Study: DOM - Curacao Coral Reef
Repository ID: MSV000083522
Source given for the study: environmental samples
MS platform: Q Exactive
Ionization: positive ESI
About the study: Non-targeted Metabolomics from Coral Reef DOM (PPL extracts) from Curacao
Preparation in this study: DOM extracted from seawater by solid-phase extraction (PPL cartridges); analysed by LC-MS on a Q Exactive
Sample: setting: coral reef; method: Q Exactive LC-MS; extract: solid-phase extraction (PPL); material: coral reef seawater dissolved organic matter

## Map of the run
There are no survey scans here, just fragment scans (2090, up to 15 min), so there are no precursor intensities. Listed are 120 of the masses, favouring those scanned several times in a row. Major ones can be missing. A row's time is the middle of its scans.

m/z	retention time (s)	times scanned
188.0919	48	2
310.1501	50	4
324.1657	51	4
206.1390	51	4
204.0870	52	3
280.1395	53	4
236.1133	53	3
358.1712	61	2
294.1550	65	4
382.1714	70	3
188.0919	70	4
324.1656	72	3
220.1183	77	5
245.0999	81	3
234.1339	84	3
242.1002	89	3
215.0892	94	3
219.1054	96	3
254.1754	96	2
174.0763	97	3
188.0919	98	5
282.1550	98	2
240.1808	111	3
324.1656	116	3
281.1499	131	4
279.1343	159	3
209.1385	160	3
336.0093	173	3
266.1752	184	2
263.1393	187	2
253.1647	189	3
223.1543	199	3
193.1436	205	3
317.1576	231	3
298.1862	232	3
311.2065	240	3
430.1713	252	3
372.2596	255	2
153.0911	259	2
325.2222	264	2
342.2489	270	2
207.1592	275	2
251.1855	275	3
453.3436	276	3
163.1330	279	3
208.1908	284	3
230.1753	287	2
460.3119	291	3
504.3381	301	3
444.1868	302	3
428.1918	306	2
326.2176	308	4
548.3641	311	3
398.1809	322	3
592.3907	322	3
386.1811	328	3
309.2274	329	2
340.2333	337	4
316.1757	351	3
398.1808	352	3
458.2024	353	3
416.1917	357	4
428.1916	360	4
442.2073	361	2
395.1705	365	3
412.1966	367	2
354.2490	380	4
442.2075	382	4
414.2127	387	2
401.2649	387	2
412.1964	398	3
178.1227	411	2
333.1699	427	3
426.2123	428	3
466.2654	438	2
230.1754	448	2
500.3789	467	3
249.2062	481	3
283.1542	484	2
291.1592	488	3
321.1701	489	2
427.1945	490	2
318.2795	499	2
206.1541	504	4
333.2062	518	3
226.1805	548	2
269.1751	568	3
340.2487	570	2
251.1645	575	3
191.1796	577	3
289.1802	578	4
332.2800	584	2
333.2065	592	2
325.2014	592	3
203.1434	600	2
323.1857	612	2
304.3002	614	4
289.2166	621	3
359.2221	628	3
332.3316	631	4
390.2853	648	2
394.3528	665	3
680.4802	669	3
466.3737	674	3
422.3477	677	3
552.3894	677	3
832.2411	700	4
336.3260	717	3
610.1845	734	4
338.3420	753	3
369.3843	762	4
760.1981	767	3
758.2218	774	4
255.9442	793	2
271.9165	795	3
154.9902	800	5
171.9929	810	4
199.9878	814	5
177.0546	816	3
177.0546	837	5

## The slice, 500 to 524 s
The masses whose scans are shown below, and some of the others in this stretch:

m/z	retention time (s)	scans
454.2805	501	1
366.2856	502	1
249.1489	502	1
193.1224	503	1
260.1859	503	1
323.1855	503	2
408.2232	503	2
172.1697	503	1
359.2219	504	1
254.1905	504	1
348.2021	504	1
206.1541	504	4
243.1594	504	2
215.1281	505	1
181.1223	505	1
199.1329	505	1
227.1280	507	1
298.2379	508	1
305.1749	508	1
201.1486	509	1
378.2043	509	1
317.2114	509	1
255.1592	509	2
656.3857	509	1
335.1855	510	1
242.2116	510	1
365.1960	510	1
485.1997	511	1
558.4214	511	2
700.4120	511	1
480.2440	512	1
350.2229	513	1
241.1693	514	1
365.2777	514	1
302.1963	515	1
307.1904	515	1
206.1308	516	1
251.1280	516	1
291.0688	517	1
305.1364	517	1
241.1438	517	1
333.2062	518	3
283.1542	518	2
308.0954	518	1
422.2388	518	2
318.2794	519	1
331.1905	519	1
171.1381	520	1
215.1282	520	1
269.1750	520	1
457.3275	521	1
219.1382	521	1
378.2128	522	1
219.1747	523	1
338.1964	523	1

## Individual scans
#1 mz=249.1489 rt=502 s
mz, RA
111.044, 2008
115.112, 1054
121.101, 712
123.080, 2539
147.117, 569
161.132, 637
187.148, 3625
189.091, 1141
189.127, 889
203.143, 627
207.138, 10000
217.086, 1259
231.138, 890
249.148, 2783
Composition C15H21O3+; not identified further. (p = 1.00).
Assigned peaks: 111.044 C6H7O2+ | 115.112 C7H15O+ | 121.101 C9H13+ | 123.080 C8H11O+ | 147.117 C11H15+ | 161.132 C12H17+ (C3H4O3 lost) | 187.148 C14H19+ (CH2O3 lost) | 189.091 C12H13O2+ (C3H8O lost) | 189.127 C13H17O+ (C2H4O2 lost) | 203.143 C14H19O+ (CH2O2 lost) | 207.138 C13H19O2+ (C2H2O lost) | 231.138 C15H19O2+ (H2O lost) | 249.148 C15H21O3+ precursor

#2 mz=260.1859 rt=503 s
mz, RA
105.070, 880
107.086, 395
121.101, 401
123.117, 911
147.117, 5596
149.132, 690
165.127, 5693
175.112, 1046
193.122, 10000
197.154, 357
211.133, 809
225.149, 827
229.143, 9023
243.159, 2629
Composition C13H26NO4+; not identified further. (p = 1.00).
Assigned peaks: 105.070 C8H9+ | 121.101 C9H13+ | 123.117 C9H15+ | 147.117 C11H15+ | 149.132 C11H17+ | 165.127 C11H17O+ | 175.112 C12H15O+ | 193.122 C12H17O2+ | 211.133 C12H19O3+ | 225.149 C13H21O3+ (H2O + NH3 lost) | 229.143 C12H21O4+ (CH5N lost) | 243.159 C13H23O4+ (NH3 lost)

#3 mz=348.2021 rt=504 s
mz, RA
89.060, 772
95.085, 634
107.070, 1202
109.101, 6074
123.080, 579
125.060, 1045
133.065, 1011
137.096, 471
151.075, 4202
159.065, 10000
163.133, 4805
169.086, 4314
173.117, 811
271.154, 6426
Likely formula C16H26O7 ([M+NH4]+, ion C16H30NO7+). (p = 0.98). Likely class: Glycerolipids.
Assigned peaks: 89.060 C4H9O2+ | 95.085 C7H11+ | 107.070 C4H11O3+ | 109.101 C8H13+ | 123.080 C8H11O+ | 125.060 C7H9O2+ | 133.065 C9H9O+ | 137.096 C9H13O+ | 151.075 C9H11O2+ | 159.065 C7H11O4+ | 163.133 C8H19O3+ | 169.086 C9H13O3+ | 173.117 C9H17O3+ | 271.154 C14H23O5+ (C2H7NO2 lost)

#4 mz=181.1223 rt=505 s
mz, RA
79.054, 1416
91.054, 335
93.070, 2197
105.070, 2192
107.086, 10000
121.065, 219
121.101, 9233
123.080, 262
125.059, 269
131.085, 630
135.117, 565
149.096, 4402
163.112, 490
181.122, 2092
Composition C11H17O2+; not identified further. (p = 1.00).
Assigned peaks: 79.054 C6H7+ | 93.070 C7H9+ (C4H8O2 lost) | 105.070 C8H9+ (C3H8O2 lost) | 107.086 C8H11+ (C3H6O2 lost) | 121.101 C9H13+ (C2H4O2 lost) | 131.085 C10H11+ | 135.117 C10H15+ (CH2O2 lost) | 149.096 C10H13O+ (CH4O lost) | 163.112 C11H15O+ (H2O lost) | 181.122 C11H17O2+ precursor

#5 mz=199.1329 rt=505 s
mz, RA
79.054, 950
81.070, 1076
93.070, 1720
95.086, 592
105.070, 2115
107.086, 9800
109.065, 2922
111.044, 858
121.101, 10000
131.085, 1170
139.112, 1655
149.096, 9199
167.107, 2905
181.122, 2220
Composition C11H19O3+; not identified further. (p = 1.00).
Assigned peaks: 79.054 C6H7+ | 81.070 C6H9+ | 93.070 C7H9+ | 95.086 C7H11+ | 105.070 C8H9+ | 107.086 C8H11+ (C3H8O3 lost) | 109.065 C7H9O+ (C4H10O2 lost) | 111.044 C6H7O2+ (C5H12O lost) | 121.101 C9H13+ (C2H6O3 lost) | 131.085 C10H11+ | 139.112 C9H15O+ (C2H4O2 lost) | 149.096 C10H13O+ | 167.107 C10H15O2+ (CH4O lost) | 181.122 C11H17O2+ (H2O lost)

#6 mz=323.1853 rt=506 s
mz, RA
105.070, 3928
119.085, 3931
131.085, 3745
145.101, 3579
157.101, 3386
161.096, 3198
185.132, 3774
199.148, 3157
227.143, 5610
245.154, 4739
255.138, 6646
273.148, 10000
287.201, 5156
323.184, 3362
Composition C18H27O5+; not identified further. (p = 1.00).
Assigned peaks: 105.070 C8H9+ | 119.085 C9H11+ | 131.085 C10H11+ | 145.101 C11H13+ | 157.101 C12H13+ | 161.096 C11H13O+ | 185.132 C14H17+ | 199.148 C15H19+ | 227.143 C16H19O+ | 245.154 C16H21O2+ (C2H6O3 lost) | 255.138 C17H19O2+ | 273.148 C17H21O3+ | 323.184 C18H27O5+ precursor

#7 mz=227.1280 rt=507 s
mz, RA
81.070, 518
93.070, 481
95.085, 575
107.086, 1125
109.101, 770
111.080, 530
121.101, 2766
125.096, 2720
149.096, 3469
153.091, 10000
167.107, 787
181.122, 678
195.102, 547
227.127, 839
Likely formula C12H18O4 ([M+H]+, ion C12H19O4+). (p = 0.92).
Assigned peaks: 81.070 C6H9+ | 93.070 C7H9+ | 95.085 C7H11+ | 107.086 C8H11+ | 109.101 C8H13+ | 111.080 C7H11O+ | 121.101 C9H13+ | 125.096 C8H13O+ | 149.096 C10H13O+ (C2H6O3 lost) | 153.091 C9H13O2+ (C3H6O2 lost) | 167.107 C10H15O2+ (C2H4O2 lost) | 181.122 C11H17O2+ (CH2O2 lost) | 195.102 C11H15O3+ (CH4O lost) | 227.127 C12H19O4+ precursor

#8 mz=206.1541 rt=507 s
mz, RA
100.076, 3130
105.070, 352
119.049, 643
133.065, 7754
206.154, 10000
Likely formula C13H19NO ([M+H]+, ion C13H20NO+). (p = 0.99). Likely class: Benzene and substituted derivatives.
Assigned peaks: 100.076 C5H10NO+ | 105.070 C8H9+ | 119.049 C8H7O+ (C5H13N lost) | 133.065 C9H9O+ (C4H11N lost) | 206.154 C13H20NO+ precursor

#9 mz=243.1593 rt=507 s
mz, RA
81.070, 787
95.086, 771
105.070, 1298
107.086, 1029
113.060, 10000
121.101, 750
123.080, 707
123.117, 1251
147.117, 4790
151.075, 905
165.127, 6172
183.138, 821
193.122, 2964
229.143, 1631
Likely formula C13H22O4 ([M+H]+, ion C13H23O4+). (p = 0.90).
Assigned peaks: 81.070 C6H9+ | 95.086 C7H11+ | 105.070 C8H9+ | 107.086 C8H11+ | 113.060 C6H9O2+ | 121.101 C9H13+ | 123.080 C8H11O+ | 123.117 C9H15+ | 147.117 C11H15+ | 165.127 C11H17O+ (C2H6O3 lost) | 183.138 C11H19O2+ (C2H4O2 lost) | 193.122 C12H17O2+ | 229.143 C12H21O4+ (CH2 lost)

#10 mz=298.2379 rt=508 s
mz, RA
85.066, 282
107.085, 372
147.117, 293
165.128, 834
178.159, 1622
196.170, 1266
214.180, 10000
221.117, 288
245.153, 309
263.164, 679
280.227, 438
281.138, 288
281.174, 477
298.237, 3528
Composition C17H32NO3+; not identified further. (p = 1.00).
Assigned peaks: 165.128 C11H17O+ | 178.159 C12H20N+ | 196.170 C12H22NO+ | 214.180 C12H24NO2+ (C5H8O lost) | 280.227 C17H30NO2+ (H2O lost) | 298.237 C17H32NO3+ precursor

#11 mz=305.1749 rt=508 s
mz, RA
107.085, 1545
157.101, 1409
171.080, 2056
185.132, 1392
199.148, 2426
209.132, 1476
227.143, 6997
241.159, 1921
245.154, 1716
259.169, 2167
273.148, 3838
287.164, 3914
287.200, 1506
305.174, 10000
Composition C18H25O4+; not identified further. (p = 1.00).
Assigned peaks: 107.085 C8H11+ | 157.101 C12H13+ | 171.080 C12H11O+ | 185.132 C14H17+ | 199.148 C15H19+ | 209.132 C16H17+ | 227.143 C16H19O+ (C2H6O3 lost) | 241.159 C17H21O+ (CH2O2 + H2O lost) | 245.154 C16H21O2+ (C2H4O2 lost) | 259.169 C17H23O2+ (CH2O2 lost) | 273.148 C17H21O3+ (CH4O lost) | 287.164 C18H23O3+ (H2O lost) | 305.174 C18H25O4+ precursor

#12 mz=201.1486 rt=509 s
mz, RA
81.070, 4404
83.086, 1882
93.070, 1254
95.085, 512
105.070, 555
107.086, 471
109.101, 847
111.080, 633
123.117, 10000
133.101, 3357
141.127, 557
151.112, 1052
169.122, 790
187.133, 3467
Composition C11H21O3+; not identified further. (p = 1.00). Likely class: Fatty Acyls.
Assigned peaks: 81.070 C6H9+ | 83.086 C6H11+ | 93.070 C7H9+ | 95.085 C7H11+ | 105.070 C8H9+ | 107.086 C8H11+ | 109.101 C8H13+ (C3H8O3 lost) | 111.080 C7H11O+ (C4H10O2 lost) | 123.117 C9H15+ (C2H6O3 lost) | 133.101 C10H13+ | 141.127 C9H17O+ (C2H4O2 lost) | 151.112 C10H15O+ | 169.122 C10H17O2+ (CH4O lost) | 187.133 C10H19O3+ (CH2 lost)

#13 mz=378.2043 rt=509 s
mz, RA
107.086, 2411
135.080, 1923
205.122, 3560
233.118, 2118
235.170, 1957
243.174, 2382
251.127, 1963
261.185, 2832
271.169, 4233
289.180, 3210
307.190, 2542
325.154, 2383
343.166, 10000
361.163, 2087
Tentative composition C18H33ClNO5+. (p = 0.76).
Assigned peaks: 107.086 C8H11+ | 135.080 C9H11O+ | 205.122 C13H17O2+ | 235.170 C15H23O2+ | 243.174 C17H23O+ | 261.185 C17H25O2+

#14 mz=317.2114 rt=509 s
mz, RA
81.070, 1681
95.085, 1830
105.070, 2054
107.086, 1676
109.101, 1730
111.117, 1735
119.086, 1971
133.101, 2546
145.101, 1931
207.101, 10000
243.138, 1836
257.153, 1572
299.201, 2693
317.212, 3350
Composition C20H29O3+; not identified further. (p = 1.00).
Assigned peaks: 81.070 C6H9+ | 95.085 C7H11+ | 105.070 C8H9+ | 107.086 C8H11+ | 109.101 C8H13+ | 111.117 C8H15+ | 119.086 C9H11+ | 133.101 C10H13+ | 145.101 C11H13+ | 207.101 C12H15O3+ | 243.138 C16H19O2+ (C4H10O lost) | 299.201 C20H27O2+ (H2O lost) | 317.212 C20H29O3+ precursor

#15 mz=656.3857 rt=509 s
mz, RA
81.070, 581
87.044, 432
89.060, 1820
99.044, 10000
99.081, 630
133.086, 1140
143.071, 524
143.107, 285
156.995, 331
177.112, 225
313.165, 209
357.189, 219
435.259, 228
Likely formula C30H54O14 ([M+NH4]+, ion C30H58NO14+). (p = 0.98). Likely class: Carboxylic acids and derivatives.
Assigned peaks: 81.070 C6H9+ | 87.044 C4H7O2+ | 89.060 C4H9O2+ | 99.044 C5H7O2+ | 99.081 C6H11O+ | 133.086 C6H13O3+ | 143.071 C7H11O3+

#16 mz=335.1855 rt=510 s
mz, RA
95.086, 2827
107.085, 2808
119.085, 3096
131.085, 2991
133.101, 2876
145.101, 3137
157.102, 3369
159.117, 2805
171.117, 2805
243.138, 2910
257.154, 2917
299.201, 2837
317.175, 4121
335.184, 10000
Composition C19H27O5+; not identified further. (p = 1.00).
Assigned peaks: 95.086 C7H11+ | 107.085 C8H11+ | 119.085 C9H11+ | 131.085 C10H11+ | 133.101 C10H13+ | 145.101 C11H13+ | 157.102 C12H13+ | 159.117 C12H15+ | 171.117 C13H15+ | 243.138 C16H19O2+ (C3H8O3 lost) | 257.154 C17H21O2+ (C2H6O3 lost) | 317.175 C19H25O4+ (H2O lost) | 335.184 C19H27O5+ precursor

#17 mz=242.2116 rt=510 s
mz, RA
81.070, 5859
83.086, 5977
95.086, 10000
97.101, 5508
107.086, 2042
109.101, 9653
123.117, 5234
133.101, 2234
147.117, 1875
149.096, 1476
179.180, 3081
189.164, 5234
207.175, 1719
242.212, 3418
Composition C14H28NO2+; not identified further. (p = 1.00).
Assigned peaks: 81.070 C6H9+ | 83.086 C6H11+ | 95.086 C7H11+ | 97.101 C7H13+ | 107.086 C8H11+ | 109.101 C8H13+ | 123.117 C9H15+ | 133.101 C10H13+ | 147.117 C11H15+ | 179.180 C13H23+ (CH5NO2 lost) | 189.164 C14H21+ (2 H2O + NH3 lost) | 207.175 C14H23O+ (H2O + NH3 lost) | 242.212 C14H28NO2+ precursor

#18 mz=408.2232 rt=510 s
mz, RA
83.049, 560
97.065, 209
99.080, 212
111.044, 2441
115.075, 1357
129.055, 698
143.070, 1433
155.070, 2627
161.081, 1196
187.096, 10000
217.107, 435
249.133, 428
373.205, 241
Likely formula C18H30O9 ([M+NH4]+, ion C18H34NO9+). (p = 0.99). Likely class: Carboxylic acids and derivatives.
Assigned peaks: 83.049 C5H7O+ | 111.044 C6H7O2+ | 115.075 C6H11O2+ | 129.055 C6H9O3+ | 143.070 C7H11O3+ | 155.070 C8H11O3+ | 161.081 C7H13O4+ | 187.096 C9H15O4+ | 217.107 C10H17O5+ | 249.133 C11H21O6+
Chance of each structure for C18H30O9 [M+NH4]+: COC(=O)CCCCC(=O)OCCOCCOC(=O)CCCCC(=O)OC (in silico), p=0.16 | CCCC(C(=O)OC)C(=O)OCCOCCOC(=O)C(CCC)C(=O)OC, p=0.05 | COC(=O)C(C(=O)OCCOCCOC(=O)C(C(=O)OC)C(C)C)C(C)C, p=0.05 | none of these, p=0.74

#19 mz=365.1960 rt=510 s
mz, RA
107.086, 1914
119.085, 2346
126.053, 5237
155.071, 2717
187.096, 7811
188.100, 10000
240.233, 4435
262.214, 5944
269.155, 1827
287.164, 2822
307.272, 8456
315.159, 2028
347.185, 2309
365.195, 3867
Likely formula C20H28O6 ([M+H]+, ion C20H29O6+). This scan alone may not settle the call. (p = 0.90).
Assigned peaks: 107.086 C8H11+ | 119.085 C9H11+ | 155.071 C8H11O3+ | 187.096 C9H15O4+ | 287.164 C18H23O3+ (C2H6O3 lost) | 315.159 C19H23O4+ | 347.185 C20H27O5+ (H2O lost) | 365.195 C20H29O6+ precursor

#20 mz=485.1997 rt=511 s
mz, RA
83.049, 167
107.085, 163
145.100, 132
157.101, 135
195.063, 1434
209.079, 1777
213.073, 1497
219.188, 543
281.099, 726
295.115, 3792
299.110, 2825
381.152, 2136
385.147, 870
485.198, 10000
Likely formula C21H34O11 ([M+Na]+, ion C21H34NaO11+). (p = 0.98). Likely class: Carboxylic acids and derivatives.
Assigned peaks: 83.049 C5H7O+ | 107.085 C8H11+ | 195.063 C8H12NaO4+ | 209.079 C9H14NaO4+ | 213.073 C8H14NaO5+ | 281.099 C12H18NaO6+ | 295.115 C13H20NaO6+ | 299.110 C12H20NaO7+ | 381.152 C17H26NaO8+ | 385.147 C16H26NaO9+ | 485.198 C21H34NaO11+ precursor
Chance of each structure for C21H34O11 [M+Na]+: COC(=O)CC(C)OC(=O)CC(C)OC(=O)CC(C)OC(=O)CC(C)OC(=O)CC(C)O (in silico), p=0.23 | none of these, p=0.77

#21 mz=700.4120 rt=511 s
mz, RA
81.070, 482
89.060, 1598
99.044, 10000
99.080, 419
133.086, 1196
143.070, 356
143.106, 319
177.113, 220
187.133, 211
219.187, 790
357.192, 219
Likely formula C32H58O15 ([M+NH4]+, ion C32H62NO15+). (p = 0.98).
Assigned peaks: 81.070 C6H9+ | 89.060 C4H9O2+ | 99.044 C5H7O2+ | 99.080 C6H11O+ | 133.086 C6H13O3+

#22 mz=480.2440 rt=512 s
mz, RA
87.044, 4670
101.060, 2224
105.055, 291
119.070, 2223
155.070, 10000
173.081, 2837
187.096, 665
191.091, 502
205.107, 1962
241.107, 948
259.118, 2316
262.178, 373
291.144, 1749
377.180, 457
Elutes with scan 20, and together they fit one molecule, C21H34O11, as [M+Na]+ there and [M+NH4]+ here. The ion is then C21H38NO11+.
Assigned peaks: 87.044 C4H7O2+ | 101.060 C5H9O2+ | 119.070 C5H11O3+ | 155.070 C8H11O3+ | 173.081 C8H13O4+ | 187.096 C9H15O4+ | 191.091 C8H15O5+ | 205.107 C9H17O5+ | 241.107 C12H17O5+ | 259.118 C12H19O6+ | 291.144 C13H23O7+ | 377.180 C17H29O9+
Chance of each structure for C21H34O11 [M+NH4]+: COC(=O)CC(C)OC(=O)CC(C)OC(=O)CC(C)OC(=O)CC(C)OC(=O)CC(C)O (in silico), p=0.18 | none of these, p=0.82

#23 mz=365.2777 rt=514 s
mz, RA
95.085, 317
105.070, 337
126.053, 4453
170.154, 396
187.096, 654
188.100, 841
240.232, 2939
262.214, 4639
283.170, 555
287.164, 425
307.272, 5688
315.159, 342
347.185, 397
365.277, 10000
Likely Lauramidopropyl betaine, CCCCCCCCCCCC(=O)NCCC[N+](C)(C)CC(=O)[O-] or a close isomer (C19H38N2O3, [M+Na]+). (p = 0.89). Likely class: Carboxylic acids and derivatives.
Assigned peaks: 95.085 C7H11+ | 105.070 C8H9+ | 126.053 C4H9NNaO2+ | 170.154 C10H20NO+ | 240.232 C15H30NO+ | 262.214 C15H29NNaO+ | 307.272 C17H36N2NaO+ (C2H2O2 lost) | 365.277 C19H38N2NaO3+ precursor

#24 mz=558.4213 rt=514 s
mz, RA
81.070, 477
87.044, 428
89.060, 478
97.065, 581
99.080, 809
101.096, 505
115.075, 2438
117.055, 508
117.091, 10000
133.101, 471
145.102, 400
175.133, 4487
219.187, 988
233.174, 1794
[M+NH4]+ of C27H56O10; best candidate, uncertain: PPG (9), CC(O)COC(C)COC(C)COC(C)COC(C)COC(C)COC(C)COC(C)COC(C)CO. (p = 0.64). Likely class: Organooxygen compounds.
Assigned peaks: 81.070 C6H9+ | 87.044 C4H7O2+ | 89.060 C4H9O2+ | 97.065 C6H9O+ | 99.080 C6H11O+ | 101.096 C6H13O+ | 115.075 C6H11O2+ | 117.055 C5H9O3+ | 117.091 C6H13O2+ | 133.101 C10H13+ | 175.133 C9H19O3+ | 233.174 C12H25O4+
Chance of each structure for C27H56O10 [M+NH4]+: PPG (9), CC(O)COC(C)COC(C)COC(C)COC(C)COC(C)COC(C)COC(C)COC(C)CO, p=0.64 | none of these, p=0.36

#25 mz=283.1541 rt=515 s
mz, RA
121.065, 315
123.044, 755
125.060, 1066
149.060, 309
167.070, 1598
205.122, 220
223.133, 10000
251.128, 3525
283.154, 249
Composition C15H23O5+; not identified further. (p = 1.00).
Assigned peaks: 123.044 C7H7O2+ | 125.060 C7H9O2+ | 167.070 C9H11O3+ | 223.133 C13H19O3+ (C2H4O2 lost) | 251.128 C14H19O4+ (CH4O lost) | 283.154 C15H23O5+ precursor

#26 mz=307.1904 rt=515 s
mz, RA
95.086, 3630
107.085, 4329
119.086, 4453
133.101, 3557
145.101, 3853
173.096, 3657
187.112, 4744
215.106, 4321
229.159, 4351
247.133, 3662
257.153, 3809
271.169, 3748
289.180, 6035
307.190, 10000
Composition C18H27O4+; not identified further. (p = 1.00).
Assigned peaks: 95.086 C7H11+ | 107.085 C8H11+ | 119.086 C9H11+ | 133.101 C10H13+ | 145.101 C11H13+ | 173.096 C12H13O+ | 187.112 C13H15O+ | 229.159 C16H21O+ (C2H6O3 lost) | 247.133 C15H19O3+ (C3H8O lost) | 257.153 C17H21O2+ | 271.169 C18H23O2+ (2 H2O lost) | 289.180 C18H25O3+ (H2O lost) | 307.190 C18H27O4+ precursor

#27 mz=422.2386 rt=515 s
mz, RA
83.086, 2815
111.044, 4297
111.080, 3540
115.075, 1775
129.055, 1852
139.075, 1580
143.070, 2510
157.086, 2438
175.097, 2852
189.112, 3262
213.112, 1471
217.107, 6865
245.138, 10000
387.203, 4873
Likely formula C19H32O9 ([M+NH4]+, ion C19H36NO9+). (p = 0.99).
Assigned peaks: 83.086 C6H11+ | 111.044 C6H7O2+ | 111.080 C7H11O+ | 115.075 C6H11O2+ | 129.055 C6H9O3+ | 139.075 C8H11O2+ | 143.070 C7H11O3+ | 157.086 C8H13O3+ | 175.097 C8H15O4+ | 189.112 C9H17O4+ | 213.112 C11H17O4+ | 217.107 C10H17O5+ | 245.138 C12H21O5+

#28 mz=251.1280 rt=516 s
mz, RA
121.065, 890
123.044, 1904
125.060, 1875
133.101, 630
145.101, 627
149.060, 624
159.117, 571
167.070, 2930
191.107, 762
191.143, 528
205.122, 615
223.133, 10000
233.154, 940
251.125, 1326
Composition C14H19O4+; not identified further. (p = 1.00).
Assigned peaks: 121.065 C8H9O+ | 123.044 C7H7O2+ | 125.060 C7H9O2+ | 133.101 C10H13+ | 145.101 C11H13+ | 149.060 C9H9O2+ | 159.117 C12H15+ (C2H4O4 lost) | 167.070 C9H11O3+ (C5H8O lost) | 191.107 C12H15O2+ (C2H4O2 lost) | 205.122 C13H17O2+ (CH2O2 lost) | 223.133 C13H19O3+ (CO lost) | 251.125 C14H19O4+ precursor

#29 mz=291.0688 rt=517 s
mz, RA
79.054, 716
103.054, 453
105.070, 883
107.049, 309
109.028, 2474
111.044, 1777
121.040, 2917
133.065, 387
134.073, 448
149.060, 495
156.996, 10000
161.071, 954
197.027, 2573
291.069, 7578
[M+H]+ of C15H14O4S; a weak lead is 4-((4-(Allyloxy)phenyl)sulfonyl)phenol, C=CCOc1ccc(S(=O)(=O)c2ccc(O)cc2)cc1 or something close to it. (p = 0.55).
Assigned peaks: 79.054 C6H7+ | 103.054 C8H7+ | 105.070 C8H9+ | 109.028 C6H5O2+ | 111.044 C6H7O2+ | 149.060 C9H9O2+ | 156.996 C6H5O3S+ | 197.027 C9H9O3S+ (C6H6O lost) | 291.069 C15H15O4S+ precursor
Chance of each structure for C15H14O4S [M+H]+: 4-((4-(Allyloxy)phenyl)sulfonyl)phenol, C=CCOc1ccc(S(=O)(=O)c2ccc(O)cc2)cc1, p=0.18 | 4-(4-hydroxyphenyl)sulfonyl-2-prop-2-enylphenol, C=CCc1cc(S(=O)(=O)c2ccc(O)cc2)ccc1O, p=0.10 | none of these, p=0.72

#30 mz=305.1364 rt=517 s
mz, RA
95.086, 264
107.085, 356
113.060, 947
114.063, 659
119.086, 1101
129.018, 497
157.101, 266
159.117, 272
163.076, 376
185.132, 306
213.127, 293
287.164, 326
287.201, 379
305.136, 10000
Tentative composition C15H22NaO5+. (p = 0.85).
Assigned peaks: 95.086 C7H11+ | 107.085 C8H11+ | 113.060 C6H9O2+ | 119.086 C9H11+ | 129.018 C5H5O4+ | 157.101 C12H13+ | 159.117 C12H15+ | 163.076 C10H11O2+ | 185.132 C14H17+ | 213.127 C15H17O+ | 305.136 C15H22NaO5+ precursor

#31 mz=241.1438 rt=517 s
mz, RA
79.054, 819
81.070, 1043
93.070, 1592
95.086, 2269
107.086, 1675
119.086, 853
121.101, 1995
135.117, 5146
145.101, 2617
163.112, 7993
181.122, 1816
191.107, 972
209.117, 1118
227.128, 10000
Likely formula C13H20O4 ([M+H]+, ion C13H21O4+). (p = 0.99).
Assigned peaks: 79.054 C6H7+ | 81.070 C6H9+ | 93.070 C7H9+ | 95.086 C7H11+ | 107.086 C8H11+ | 119.086 C9H11+ | 121.101 C9H13+ | 135.117 C10H15+ | 145.101 C11H13+ | 163.112 C11H15O+ (C2H6O3 lost) | 181.122 C11H17O2+ (C2H4O2 lost) | 191.107 C12H15O2+ | 209.117 C12H17O3+ (CH4O lost) | 227.128 C12H19O4+ (CH2 lost)

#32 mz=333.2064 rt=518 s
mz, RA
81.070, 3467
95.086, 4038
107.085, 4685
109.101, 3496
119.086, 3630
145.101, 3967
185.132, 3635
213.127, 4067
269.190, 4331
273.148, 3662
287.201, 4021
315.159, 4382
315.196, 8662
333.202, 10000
Mass differences fit H2O to 315.196, CH2O2 to 287.201, CH2O2 + H2O to 269.190. Fragments with one fitting formula: 145.101 C11H13+, 119.086 C9H11+, 109.101 C8H13+, 107.085 C8H11+, 95.086 C7H11+, 81.070 C6H9+.

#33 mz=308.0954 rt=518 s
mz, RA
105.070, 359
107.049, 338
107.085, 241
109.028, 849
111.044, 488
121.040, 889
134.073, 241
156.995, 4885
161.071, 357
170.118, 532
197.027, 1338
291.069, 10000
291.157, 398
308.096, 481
Comes out with scan 29, and the two masses fit one molecule, C15H14O4S, as [M+H]+ there and [M+NH4]+ here. So this ion is probably C15H18NO4S+.
Assigned peaks: 109.028 C6H5O2+ | 111.044 C6H7O2+ | 156.995 C6H5O3S+ | 197.027 C9H9O3S+ | 291.069 C15H15O4S+ (NH3 lost) | 308.096 C15H18NO4S+ precursor

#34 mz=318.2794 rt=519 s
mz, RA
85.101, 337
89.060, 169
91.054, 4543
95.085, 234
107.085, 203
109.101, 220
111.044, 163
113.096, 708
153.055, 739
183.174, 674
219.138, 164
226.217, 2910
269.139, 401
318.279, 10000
Likely formula C21H36NO ([M]+, ion C21H36NO+). (p = 0.83). Likely class: Benzene and substituted derivatives.
Assigned peaks: 85.101 C6H13+ | 91.054 C7H7+ | 95.085 C7H11+ | 107.085 C8H11+ | 109.101 C8H13+ | 113.096 C7H13O+ | 183.174 C12H23O+ | 226.217 C14H28NO+ (C7H8 lost) | 318.279 C21H36NO+ precursor
Chance of each structure for C21H36NO [M]+: CCCCCCC(=O)CCCCC[N+](C)(C)Cc1ccccc1 (in silico), p=0.18 | none of these, p=0.82

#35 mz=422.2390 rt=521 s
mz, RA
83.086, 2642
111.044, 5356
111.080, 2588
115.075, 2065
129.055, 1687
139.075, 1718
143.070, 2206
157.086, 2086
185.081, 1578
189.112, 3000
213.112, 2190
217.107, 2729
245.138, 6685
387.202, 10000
Likely formula C19H32O9 ([M+NH4]+, ion C19H36NO9+). (p = 1.00).
Assigned peaks: 83.086 C6H11+ | 111.044 C6H7O2+ | 111.080 C7H11O+ | 115.075 C6H11O2+ | 129.055 C6H9O3+ | 139.075 C8H11O2+ | 143.070 C7H11O3+ | 157.086 C8H13O3+ | 185.081 C9H13O4+ | 189.112 C9H17O4+ | 213.112 C11H17O4+ | 217.107 C10H17O5+ | 245.138 C12H21O5+ | 387.202 C19H31O8+ (H2O + NH3 lost)

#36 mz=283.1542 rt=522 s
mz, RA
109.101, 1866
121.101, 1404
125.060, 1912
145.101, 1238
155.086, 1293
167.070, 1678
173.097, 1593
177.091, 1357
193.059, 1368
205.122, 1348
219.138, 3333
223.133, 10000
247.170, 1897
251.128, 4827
Likely formula C15H22O5 ([M+H]+, ion C15H23O5+). (p = 0.89).
Assigned peaks: 109.101 C8H13+ | 121.101 C9H13+ | 125.060 C7H9O2+ | 145.101 C11H13+ | 155.086 C12H11+ | 167.070 C9H11O3+ | 173.097 C12H13O+ | 177.091 C11H13O2+ | 205.122 C13H17O2+ (C2H6O3 lost) | 219.138 C14H19O2+ (CH2O2 + H2O lost) | 223.133 C13H19O3+ (C2H4O2 lost) | 251.128 C14H19O4+ (CH4O lost)
Chance of each structure for C15H22O5 [M+H]+: COC(=O)CCCCc1oc(CCC(=O)O)c(C)c1C (in silico), p=0.05 | methyl 7-[5-(2-methoxy-2-oxoethyl)furan-2-yl]heptanoate, COC(=O)CCCCCCc1ccc(CC(=O)OC)o1, p=0.05 | dimethyl 2-(3-oxo-2-pent-2-enylcyclopentyl)propanedioate, CCC=CCC1C(=O)CCC1C(C(=O)OC)C(=O)OC, p=0.05 | CCCCC1=CCC(CCC(=O)OC)(C(=O)OC)C1=O, p=0.04 | artemisinin, CC1CCC2C(C)C(=O)OC3OC4(C)CCC1C32OO4, p=0.04 | none of these, p=0.77

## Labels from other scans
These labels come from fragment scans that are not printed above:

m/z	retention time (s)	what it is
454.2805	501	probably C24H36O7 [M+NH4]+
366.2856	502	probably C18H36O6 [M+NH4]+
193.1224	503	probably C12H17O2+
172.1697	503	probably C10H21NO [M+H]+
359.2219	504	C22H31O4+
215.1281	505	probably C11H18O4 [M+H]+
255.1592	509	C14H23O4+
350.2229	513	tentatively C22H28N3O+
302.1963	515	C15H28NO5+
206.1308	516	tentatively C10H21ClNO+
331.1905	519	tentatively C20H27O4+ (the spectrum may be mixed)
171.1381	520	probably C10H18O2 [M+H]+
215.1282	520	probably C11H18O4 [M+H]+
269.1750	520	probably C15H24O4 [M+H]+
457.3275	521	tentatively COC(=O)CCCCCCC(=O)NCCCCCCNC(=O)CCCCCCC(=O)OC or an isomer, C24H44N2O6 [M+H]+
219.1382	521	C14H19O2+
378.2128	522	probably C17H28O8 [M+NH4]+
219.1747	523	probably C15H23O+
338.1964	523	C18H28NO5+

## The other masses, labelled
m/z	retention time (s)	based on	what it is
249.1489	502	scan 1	C15H21O3+
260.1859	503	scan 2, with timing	probably [M+NH4]+ of the molecule that gives 243.1594 (C13H22O4)
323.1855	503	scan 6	C18H27O5+
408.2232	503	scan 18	probably C18H30O9 [M+NH4]+
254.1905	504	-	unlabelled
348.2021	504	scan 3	probably C16H26O7 [M+NH4]+
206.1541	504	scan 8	probably C13H19NO [M+H]+
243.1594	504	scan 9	probably C13H22O4 [M+H]+
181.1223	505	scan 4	C11H17O2+
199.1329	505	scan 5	C11H19O3+
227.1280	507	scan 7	probably C12H18O4 [M+H]+
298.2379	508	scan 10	C17H32NO3+
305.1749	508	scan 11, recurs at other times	C18H25O4+ (perhaps background, or a peak's tail)
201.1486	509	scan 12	C11H21O3+
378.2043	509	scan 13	tentatively C18H33ClNO5+
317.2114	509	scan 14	C20H29O3+
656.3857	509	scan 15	probably C30H54O14 [M+NH4]+
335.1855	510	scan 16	C19H27O5+
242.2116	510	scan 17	C14H28NO2+
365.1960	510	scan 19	probably C20H28O6 [M+H]+
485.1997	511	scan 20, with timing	probably [M+Na]+ of the molecule that gives 480.2440 (C21H34O11)
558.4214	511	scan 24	tentatively PPG (9), C27H56O10 [M+NH4]+, usually a lab contaminant
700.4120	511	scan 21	probably C32H58O15 [M+NH4]+
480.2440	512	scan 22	probably C21H34O11 [M+NH4]+
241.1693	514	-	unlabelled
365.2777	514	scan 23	likely Lauramidopropyl betaine or an isomer, C19H38N2O3 [M+Na]+, usually a lab contaminant
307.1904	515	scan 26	C18H27O4+
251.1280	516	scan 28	C14H19O4+
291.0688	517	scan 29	tentatively 4-((4-(Allyloxy)phenyl)sulfonyl)phenol or an isomer, C15H14O4S [M+H]+, usually a lab contaminant
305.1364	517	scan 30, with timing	probably [M+Na]+ of the molecule that gives 283.1542 (C15H22O5)
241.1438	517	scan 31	probably C13H20O4 [M+H]+
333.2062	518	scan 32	unlabelled
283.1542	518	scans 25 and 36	probably C15H22O5 [M+H]+
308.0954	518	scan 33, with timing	probably [M+NH4]+ of the molecule that gives 291.0688 (tentatively 4-((4-(Allyloxy)phenyl)sulfonyl)phenol or an isomer), usually a lab contaminant
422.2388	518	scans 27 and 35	probably C19H32O9 [M+NH4]+
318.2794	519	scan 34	probably C21H36NO [M]+

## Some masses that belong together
- At 504 s, 2 masses probably come from one molecule, C13H22O4: 243.1594 [M+H]+ and 260.1859 [M+NH4]+.
- At 512 s, 2 masses probably come from one molecule, C21H34O11: 480.2440 [M+NH4]+ and 485.1997 [M+Na]+.
- At 517 s, 2 masses probably come from one molecule, tentatively 4-((4-(Allyloxy)phenyl)sulfonyl)phenol or an isomer (C15H14O4S), usually a lab contaminant: 291.0688 [M+H]+ and 308.0954 [M+NH4]+.
- At 518 s, 2 masses probably come from one molecule, C15H22O5: 283.1542 [M+H]+ and 305.1364 [M+Na]+.